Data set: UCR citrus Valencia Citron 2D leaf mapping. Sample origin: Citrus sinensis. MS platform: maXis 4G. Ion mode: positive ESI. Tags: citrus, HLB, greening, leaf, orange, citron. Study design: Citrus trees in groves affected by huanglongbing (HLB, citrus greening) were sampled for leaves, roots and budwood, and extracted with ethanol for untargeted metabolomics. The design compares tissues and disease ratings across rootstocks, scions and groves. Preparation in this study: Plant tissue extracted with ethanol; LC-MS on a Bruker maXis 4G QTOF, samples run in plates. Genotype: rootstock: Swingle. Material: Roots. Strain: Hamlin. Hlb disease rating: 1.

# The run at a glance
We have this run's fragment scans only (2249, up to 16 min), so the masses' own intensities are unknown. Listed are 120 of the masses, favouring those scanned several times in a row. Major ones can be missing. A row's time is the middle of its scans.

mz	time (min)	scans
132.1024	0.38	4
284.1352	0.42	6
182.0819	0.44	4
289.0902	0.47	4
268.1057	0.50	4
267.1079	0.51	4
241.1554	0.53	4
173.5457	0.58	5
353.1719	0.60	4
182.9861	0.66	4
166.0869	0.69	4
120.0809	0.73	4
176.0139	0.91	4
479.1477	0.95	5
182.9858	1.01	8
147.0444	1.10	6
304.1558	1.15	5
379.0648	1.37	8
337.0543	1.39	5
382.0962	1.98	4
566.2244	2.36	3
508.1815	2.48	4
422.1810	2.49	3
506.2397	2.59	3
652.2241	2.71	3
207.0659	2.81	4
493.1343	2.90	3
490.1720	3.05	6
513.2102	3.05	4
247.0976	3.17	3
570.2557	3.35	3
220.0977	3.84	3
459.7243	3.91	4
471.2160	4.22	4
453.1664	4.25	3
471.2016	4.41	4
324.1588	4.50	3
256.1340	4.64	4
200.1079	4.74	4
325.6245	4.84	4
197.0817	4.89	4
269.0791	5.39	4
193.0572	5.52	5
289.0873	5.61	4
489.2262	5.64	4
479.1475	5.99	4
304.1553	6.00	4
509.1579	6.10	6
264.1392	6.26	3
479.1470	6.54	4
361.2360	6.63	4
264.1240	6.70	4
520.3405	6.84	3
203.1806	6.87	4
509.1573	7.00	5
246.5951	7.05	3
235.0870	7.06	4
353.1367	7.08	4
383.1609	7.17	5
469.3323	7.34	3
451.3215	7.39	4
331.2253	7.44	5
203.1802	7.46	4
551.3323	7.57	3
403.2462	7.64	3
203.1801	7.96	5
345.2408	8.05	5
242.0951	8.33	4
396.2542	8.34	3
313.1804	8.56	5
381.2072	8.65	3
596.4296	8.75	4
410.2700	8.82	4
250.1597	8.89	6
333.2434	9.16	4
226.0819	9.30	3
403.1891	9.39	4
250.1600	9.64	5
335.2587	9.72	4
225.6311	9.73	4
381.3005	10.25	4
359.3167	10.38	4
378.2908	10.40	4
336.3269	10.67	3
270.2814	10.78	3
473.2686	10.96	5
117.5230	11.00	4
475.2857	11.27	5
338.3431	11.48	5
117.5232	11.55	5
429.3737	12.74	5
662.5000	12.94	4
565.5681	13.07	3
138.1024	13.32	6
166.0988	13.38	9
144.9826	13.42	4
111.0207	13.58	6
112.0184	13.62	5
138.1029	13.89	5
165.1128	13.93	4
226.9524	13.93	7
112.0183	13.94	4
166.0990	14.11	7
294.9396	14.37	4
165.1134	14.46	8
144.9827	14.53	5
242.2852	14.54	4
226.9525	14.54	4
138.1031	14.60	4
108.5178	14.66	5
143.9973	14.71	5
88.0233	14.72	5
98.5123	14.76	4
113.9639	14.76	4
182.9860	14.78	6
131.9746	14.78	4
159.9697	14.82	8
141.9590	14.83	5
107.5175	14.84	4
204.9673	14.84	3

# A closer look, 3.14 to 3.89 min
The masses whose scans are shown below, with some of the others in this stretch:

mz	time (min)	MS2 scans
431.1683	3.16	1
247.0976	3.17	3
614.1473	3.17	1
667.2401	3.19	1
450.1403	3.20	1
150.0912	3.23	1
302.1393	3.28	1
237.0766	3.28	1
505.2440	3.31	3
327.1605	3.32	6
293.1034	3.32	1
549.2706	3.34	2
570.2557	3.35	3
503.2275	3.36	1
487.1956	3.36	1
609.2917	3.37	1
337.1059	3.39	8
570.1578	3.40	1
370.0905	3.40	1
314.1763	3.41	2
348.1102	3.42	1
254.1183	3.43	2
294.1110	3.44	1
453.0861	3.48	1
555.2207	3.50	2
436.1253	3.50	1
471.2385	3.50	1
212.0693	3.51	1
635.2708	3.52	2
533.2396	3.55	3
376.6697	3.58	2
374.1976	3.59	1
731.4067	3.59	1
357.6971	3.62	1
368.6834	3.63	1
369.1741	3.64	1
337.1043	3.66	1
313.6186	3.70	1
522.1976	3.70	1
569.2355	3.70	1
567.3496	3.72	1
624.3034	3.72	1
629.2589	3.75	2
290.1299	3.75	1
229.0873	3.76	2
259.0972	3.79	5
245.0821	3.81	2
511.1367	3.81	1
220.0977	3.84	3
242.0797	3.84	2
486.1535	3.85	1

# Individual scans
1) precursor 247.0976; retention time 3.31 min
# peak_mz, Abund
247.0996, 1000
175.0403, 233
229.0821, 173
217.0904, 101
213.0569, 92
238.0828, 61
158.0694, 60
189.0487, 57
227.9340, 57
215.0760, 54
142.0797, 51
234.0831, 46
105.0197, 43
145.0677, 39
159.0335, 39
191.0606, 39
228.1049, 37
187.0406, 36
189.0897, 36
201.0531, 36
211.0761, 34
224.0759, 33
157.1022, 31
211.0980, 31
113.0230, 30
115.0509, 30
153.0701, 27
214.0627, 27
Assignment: Ion formula probably C14H15O4+.

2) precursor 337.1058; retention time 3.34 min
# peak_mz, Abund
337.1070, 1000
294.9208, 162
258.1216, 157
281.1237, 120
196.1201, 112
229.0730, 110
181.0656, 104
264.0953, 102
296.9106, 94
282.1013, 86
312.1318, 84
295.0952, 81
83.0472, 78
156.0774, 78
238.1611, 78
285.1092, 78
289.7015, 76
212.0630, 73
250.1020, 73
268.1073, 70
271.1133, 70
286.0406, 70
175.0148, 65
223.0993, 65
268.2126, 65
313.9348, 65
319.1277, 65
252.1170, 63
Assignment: Ion formula probably C20H17O5+. A better scan would help confirm this.

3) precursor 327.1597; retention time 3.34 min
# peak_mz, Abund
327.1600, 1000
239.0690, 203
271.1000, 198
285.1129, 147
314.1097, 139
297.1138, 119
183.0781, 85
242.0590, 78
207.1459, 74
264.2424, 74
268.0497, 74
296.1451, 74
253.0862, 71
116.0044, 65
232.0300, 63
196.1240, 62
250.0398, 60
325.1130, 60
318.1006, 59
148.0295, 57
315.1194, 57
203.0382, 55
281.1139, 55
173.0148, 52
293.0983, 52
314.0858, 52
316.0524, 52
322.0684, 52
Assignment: Ion formula probably C20H23O4+.

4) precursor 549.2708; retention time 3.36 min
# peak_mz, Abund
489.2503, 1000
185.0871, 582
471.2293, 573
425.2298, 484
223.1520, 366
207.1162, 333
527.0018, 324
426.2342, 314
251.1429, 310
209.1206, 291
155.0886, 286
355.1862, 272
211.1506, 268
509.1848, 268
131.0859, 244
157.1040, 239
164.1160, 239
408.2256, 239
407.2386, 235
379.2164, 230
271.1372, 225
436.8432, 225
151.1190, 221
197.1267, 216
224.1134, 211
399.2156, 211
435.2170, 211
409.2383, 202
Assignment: Neutral losses: C2H4O2 to 489.2503, C6H6 to 471.2293. No formula scored well. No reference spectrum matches.

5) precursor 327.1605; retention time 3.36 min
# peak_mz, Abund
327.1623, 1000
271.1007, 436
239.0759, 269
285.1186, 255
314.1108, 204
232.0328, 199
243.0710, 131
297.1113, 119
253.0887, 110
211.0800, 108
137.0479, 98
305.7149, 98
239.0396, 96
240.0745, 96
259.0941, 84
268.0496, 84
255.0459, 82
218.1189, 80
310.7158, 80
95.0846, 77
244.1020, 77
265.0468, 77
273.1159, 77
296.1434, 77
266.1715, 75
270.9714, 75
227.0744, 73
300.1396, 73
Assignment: Ion formula C20H23O4+; adduct and structure open. A better scan would help confirm this. Much of the strong signal is not assigned to this ion.

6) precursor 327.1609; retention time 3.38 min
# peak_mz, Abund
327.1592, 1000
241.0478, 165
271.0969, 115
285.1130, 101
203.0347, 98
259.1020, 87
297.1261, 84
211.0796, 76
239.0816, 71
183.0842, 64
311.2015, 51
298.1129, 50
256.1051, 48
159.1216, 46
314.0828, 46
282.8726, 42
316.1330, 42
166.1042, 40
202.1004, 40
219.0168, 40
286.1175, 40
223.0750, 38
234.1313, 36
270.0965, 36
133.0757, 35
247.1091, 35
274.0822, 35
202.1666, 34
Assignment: Ion formula probably C20H23O4+. A better scan would help confirm this.

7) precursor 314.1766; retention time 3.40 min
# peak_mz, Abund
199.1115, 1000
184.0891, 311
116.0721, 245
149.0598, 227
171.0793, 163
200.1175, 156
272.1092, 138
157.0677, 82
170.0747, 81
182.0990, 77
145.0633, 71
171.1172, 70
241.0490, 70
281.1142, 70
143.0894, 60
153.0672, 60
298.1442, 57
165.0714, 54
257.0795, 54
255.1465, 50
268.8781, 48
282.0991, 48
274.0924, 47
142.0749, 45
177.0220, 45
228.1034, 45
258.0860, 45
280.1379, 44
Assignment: Ion formula probably C19H24NO3+. Confidence 0.69.
Peak formulas, by exact mass: 298.1442 C18H20NO3+ (CH4 lost); 228.1034 C14H14NO2+ (C5H10O lost); 199.1115 C14H15O+; 171.1172 C13H15+; 165.0714 C13H9+; 149.0598 C9H9O2+; 116.0721 C5H10NO2+

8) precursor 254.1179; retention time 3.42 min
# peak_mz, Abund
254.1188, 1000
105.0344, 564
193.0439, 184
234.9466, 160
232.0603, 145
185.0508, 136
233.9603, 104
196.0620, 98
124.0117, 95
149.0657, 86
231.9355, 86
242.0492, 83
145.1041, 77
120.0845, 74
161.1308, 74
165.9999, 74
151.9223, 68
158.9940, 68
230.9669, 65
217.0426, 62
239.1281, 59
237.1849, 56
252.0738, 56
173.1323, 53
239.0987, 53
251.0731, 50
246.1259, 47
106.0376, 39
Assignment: Ion formula probably C16H16NO2+. A better scan would help confirm this.

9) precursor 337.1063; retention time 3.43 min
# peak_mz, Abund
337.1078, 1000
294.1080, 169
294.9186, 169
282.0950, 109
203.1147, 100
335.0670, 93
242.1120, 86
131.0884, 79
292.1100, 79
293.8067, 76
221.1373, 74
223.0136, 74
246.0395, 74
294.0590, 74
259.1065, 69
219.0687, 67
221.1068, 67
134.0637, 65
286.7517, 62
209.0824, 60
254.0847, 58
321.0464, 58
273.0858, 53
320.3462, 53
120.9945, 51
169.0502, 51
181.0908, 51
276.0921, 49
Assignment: Ion formula probably C20H17O5+. A better scan would help confirm this.

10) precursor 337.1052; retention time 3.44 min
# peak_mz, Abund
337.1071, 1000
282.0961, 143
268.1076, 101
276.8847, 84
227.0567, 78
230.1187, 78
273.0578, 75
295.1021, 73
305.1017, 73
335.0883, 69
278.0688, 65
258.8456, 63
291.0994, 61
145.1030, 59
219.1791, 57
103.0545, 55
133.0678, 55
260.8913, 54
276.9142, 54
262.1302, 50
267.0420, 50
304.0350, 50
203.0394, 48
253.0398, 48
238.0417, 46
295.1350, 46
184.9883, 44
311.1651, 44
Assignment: Ion formula probably C20H17O5+. A better scan would help confirm this.

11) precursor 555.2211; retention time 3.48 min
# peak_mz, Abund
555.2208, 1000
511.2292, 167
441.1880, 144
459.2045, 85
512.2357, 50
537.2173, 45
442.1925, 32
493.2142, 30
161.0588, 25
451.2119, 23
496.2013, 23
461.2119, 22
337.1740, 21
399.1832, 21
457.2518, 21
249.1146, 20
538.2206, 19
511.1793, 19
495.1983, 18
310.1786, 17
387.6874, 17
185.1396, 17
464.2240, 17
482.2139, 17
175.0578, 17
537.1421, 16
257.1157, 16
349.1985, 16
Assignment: Ion formula probably C28H36NaO10+. A better scan would help confirm this. Confidence 0.72.
Peak formulas, by exact mass: 555.2208 C28H36NaO10+ (precursor); 511.2292 C27H36NaO8+ (CO2 lost); 495.1983 C26H32NaO8+ (C2H4O2 lost); 441.1880 C23H30NaO7+; 399.1832 C23H27O6+; 257.1157 C14H18NaO3+; 249.1146 C14H17O4+; 175.0578 C5H12NaO5+; 161.0588 C8H10NaO2+

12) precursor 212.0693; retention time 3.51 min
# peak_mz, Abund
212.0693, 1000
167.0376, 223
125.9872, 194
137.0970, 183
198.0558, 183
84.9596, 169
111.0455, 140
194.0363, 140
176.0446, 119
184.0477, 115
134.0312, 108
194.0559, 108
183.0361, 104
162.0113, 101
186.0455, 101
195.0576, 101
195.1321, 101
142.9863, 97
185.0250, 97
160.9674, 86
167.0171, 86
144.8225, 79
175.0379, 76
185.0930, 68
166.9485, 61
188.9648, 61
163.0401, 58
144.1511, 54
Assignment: Ion formula C11H11NNaO2+; adduct and structure open. Another ion of the same compound would help confirm this.

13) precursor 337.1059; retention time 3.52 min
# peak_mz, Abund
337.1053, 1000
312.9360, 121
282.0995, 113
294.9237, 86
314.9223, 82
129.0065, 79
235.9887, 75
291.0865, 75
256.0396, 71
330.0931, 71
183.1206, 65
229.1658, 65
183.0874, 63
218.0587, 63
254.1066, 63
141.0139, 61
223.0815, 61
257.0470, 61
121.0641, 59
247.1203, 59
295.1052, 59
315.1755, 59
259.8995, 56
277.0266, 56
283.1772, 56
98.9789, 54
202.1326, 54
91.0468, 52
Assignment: Ion formula probably C20H17O5+. A better scan would help confirm this.

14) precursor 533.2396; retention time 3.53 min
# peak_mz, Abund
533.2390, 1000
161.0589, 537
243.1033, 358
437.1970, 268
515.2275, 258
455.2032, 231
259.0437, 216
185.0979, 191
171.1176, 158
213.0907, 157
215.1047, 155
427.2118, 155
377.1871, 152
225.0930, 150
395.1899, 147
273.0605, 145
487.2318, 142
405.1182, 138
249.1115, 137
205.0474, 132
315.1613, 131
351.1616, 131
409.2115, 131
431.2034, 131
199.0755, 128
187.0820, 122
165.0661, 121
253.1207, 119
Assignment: Ion formula probably C28H37O10+. Confidence 0.58.
Possible structures for C28H36O10 [M+H]+ (probability): Nomilinic acid, CC(=O)OC(CC(=O)O)C1(C)C(C(C)(C)O)CC(=O)C2(C)C1CCC1(C)C(c3ccoc3)OC(=O)C3OC312, p=0.29; other, p=0.71
Peak formulas, by exact mass: 533.2390 C28H37O10+ (precursor); 515.2275 C28H35O9+ (H2O lost); 487.2318 C27H35O8+ (CH2O2 lost); 437.1970 C26H29O6+; 427.2118 C25H31O6+; 405.1182 C20H21O9+; 351.1616 C22H23O4+; 315.1613 C19H23O4+; 273.0605 C11H13O8+; 259.0437 C10H11O8+; 249.1115 C14H17O4+; 243.1033 C15H15O3+; 225.0930 C15H13O2+; 213.0907 C14H13O2+; 199.0755 C13H11O2+; 185.0979 C13H13O+; 171.1176 C13H15+; 161.0589 C10H9O2+

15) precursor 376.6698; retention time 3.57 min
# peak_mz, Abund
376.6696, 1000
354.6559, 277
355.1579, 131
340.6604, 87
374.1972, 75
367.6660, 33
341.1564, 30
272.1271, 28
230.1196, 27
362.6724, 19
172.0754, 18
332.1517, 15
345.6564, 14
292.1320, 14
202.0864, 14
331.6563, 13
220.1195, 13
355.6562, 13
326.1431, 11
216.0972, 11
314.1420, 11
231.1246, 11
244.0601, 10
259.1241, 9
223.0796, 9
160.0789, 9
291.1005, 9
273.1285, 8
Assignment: Reads as inorganic or metal-containing ion. A better scan would help confirm this. Confidence 0.60.

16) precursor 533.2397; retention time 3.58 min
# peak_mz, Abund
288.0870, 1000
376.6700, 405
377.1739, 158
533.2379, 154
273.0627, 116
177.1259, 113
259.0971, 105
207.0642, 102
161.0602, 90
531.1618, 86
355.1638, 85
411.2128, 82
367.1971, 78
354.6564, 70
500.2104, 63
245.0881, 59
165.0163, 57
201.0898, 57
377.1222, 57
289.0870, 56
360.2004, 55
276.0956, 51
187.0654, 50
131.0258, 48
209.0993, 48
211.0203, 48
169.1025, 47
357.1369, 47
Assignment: Ion formula probably C28H37O10+. A better scan would help confirm this. Confidence 0.79.
Possible structures for C28H36O10 [M+H]+ (probability): Nomilinic acid, CC(=O)OC(CC(=O)O)C1(C)C(C(C)(C)O)CC(=O)C2(C)C1CCC1(C)C(c3ccoc3)OC(=O)C3OC312, p=0.31; CC(=O)OC1CC(=O)OC(C)(C)C2CC(=O)C3(C)C(CCC(C)(C(O)c4ccoc4)C34OC4C(=O)O)C12C, p=0.03; other, p=0.66
Peak formulas, by exact mass: 533.2379 C28H37O10+ (precursor); 377.1222 C19H21O8+; 367.1971 C16H31O9+; 357.1369 C20H21O6+; 355.1638 C14H27O10+; 289.0870 C19H13O3+; 273.0627 C11H13O8+; 259.0971 C15H15O4+; 245.0881 C7H17O9+; 207.0642 C11H11O4+; 169.1025 C13H13+; 161.0602 C10H9O2+

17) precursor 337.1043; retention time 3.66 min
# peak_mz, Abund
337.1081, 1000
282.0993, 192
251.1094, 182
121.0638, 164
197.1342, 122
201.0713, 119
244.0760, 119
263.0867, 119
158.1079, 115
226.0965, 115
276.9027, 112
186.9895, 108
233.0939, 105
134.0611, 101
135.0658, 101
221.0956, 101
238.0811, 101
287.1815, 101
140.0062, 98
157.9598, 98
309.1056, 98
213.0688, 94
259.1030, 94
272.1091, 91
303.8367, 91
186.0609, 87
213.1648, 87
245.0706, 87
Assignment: Ion formula probably C20H17O5+. A better scan would help confirm this.

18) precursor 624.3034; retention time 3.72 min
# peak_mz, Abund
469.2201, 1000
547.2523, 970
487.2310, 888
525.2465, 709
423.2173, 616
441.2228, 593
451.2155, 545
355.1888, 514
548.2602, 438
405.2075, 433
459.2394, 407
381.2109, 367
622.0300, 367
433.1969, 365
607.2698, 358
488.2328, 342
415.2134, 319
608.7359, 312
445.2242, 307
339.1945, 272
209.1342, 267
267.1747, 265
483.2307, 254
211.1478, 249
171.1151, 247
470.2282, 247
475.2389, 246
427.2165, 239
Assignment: Ion formula C31H46NO12+; adduct and structure open. Confidence 0.99.
Peak formulas, by exact mass: 547.2523 C29H39O10+ (C2H7NO2 lost); 525.2465 C30H37O8+; 487.2310 C27H35O8+; 470.2282 C19H36NO12+; 459.2394 C26H35O7+; 451.2155 C20H35O11+; 445.2242 C25H33O7+; 415.2134 C24H31O6+; 355.1888 C22H27O4+; 339.1945 C22H27O3+; 267.1747 C19H23O+; 211.1478 C16H19+; 209.1342 C16H17+

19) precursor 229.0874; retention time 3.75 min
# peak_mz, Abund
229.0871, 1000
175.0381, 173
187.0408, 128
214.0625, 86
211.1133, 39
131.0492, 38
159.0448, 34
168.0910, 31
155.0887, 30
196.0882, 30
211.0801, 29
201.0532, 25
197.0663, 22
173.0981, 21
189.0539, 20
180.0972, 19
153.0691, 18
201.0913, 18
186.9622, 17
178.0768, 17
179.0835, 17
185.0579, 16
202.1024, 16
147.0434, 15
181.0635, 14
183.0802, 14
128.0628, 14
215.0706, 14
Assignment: Ion formula probably C14H13O3+. Confidence 0.87.
Peak formulas, by exact mass: 229.0871 C14H13O3+ (precursor); 215.0706 C13H11O3+ (CH2 lost); 201.0913 C13H13O2+ (CO lost); 189.0539 C11H9O3+ (C3H4 lost); 187.0408 C11H7O3+ (C3H6 lost); 183.0802 C13H11O+ (CH2O2 lost); 175.0381 C10H7O3+ (C4H6 lost); 173.0981 C12H13O+ (C2O2 lost); 159.0448 C10H7O2+ (C4H6O lost); 153.0691 C12H9+ (C2H4O3 lost); 147.0434 C9H7O2+ (C5H6O lost); 131.0492 C9H7O+ (C5H6O2 lost)

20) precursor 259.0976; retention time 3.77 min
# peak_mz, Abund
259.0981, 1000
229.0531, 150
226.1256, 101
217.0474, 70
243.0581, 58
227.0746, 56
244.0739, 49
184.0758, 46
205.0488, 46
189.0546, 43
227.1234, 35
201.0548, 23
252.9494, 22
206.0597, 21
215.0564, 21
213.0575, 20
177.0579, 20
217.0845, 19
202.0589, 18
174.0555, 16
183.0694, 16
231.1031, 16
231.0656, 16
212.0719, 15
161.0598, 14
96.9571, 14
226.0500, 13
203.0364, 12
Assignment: Neutral losses: CO to 231.1031, C2H4 to 231.0656, C2H6O to 213.0575. No formula scored well. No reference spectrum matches.

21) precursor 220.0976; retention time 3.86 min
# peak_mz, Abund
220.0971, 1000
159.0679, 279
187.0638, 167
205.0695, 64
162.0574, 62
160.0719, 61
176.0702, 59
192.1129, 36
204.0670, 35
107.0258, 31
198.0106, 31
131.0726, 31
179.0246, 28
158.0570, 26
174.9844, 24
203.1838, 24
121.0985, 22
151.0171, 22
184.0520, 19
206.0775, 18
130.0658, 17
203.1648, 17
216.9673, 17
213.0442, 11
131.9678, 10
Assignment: Ion formula C12H14NO3+; adduct and structure open. A better scan would help confirm this. Confidence 0.95.
Peak formulas, by exact mass: 220.0971 C12H14NO3+ (precursor); 204.0670 C11H10NO3+ (CH4 lost); 176.0702 C10H10NO2+ (C2H4O lost); 130.0658 C9H8N+ (C3H6O3 lost)

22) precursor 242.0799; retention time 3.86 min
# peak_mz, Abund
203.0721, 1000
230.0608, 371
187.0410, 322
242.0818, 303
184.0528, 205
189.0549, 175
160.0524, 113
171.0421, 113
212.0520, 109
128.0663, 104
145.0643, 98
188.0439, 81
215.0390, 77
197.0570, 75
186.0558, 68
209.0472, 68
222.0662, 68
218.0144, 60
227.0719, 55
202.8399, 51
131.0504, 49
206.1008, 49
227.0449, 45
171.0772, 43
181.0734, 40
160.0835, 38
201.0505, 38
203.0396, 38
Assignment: Ion formula probably C12H13NNaO3+. A better scan would help confirm this. Confidence 0.75.
Peak formulas, by exact mass: 242.0818 C12H13NNaO3+ (precursor); 203.0721 C12H11O3+ (H2NNa lost); 197.0570 C11H10NaO2+ (CH3NO lost); 189.0549 C11H9O3+ (CH4NNa lost); 187.0410 C11H7O3+; 186.0558 C11H8NO2+; 171.0772 C10H12NaO+ (C2HNO2 lost); 171.0421 C9H8NaO2+ (C3H5NO lost); 131.0504 C9H7O+

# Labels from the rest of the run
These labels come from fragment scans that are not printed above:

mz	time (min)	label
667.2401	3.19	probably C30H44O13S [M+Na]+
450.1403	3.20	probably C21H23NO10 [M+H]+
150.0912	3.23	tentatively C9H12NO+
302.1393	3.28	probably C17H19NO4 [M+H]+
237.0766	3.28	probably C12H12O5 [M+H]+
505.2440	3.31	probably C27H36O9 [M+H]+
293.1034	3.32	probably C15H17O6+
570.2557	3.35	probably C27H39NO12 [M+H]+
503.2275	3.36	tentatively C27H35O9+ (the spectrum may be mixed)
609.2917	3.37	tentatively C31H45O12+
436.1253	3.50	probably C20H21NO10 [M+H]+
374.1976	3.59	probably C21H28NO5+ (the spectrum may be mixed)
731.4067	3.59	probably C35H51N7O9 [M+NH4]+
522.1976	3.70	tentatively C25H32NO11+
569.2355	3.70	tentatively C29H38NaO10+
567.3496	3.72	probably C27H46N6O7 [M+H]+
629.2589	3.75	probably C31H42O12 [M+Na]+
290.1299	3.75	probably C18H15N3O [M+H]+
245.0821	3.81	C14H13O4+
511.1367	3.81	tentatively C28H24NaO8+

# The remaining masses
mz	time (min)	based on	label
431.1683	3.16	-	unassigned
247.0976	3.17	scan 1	tentatively C14H15O4+
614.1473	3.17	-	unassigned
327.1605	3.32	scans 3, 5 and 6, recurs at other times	tentatively C20H23O4+ (perhaps background, or a peak's tail)
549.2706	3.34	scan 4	unassigned
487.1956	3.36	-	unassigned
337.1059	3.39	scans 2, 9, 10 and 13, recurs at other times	tentatively C20H17O5+ (perhaps background, or a peak's tail)
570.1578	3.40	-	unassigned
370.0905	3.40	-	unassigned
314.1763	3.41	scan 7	tentatively C19H24NO3+
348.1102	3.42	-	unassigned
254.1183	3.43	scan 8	tentatively C16H16NO2+
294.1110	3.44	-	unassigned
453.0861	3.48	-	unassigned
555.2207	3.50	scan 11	tentatively C28H36NaO10+
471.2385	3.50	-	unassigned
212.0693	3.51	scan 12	probably C11H11NNaO2+
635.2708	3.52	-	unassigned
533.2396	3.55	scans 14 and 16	tentatively C28H37O10+
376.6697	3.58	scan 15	probably an inorganic or metal-containing ion
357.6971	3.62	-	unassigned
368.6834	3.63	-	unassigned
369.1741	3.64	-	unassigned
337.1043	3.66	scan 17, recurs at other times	tentatively C20H17O5+ (perhaps background, or a peak's tail)
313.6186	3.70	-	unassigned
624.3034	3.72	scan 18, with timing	probably [M+NH4]+ of the molecule that gives 629.2589 (C31H42O12)
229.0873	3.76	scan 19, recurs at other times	tentatively C14H13O3+ (perhaps background, or a peak's tail)
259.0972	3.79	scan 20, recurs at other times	unassigned (perhaps background, or a peak's tail)
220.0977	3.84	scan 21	probably C12H14NO3+
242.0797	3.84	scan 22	tentatively C12H13NNaO3+
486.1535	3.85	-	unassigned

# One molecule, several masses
- At 3.75 min, 2 masses probably come from one molecule, C31H42O12: 629.2589 [M+Na]+ and 624.3034 [M+NH4]+.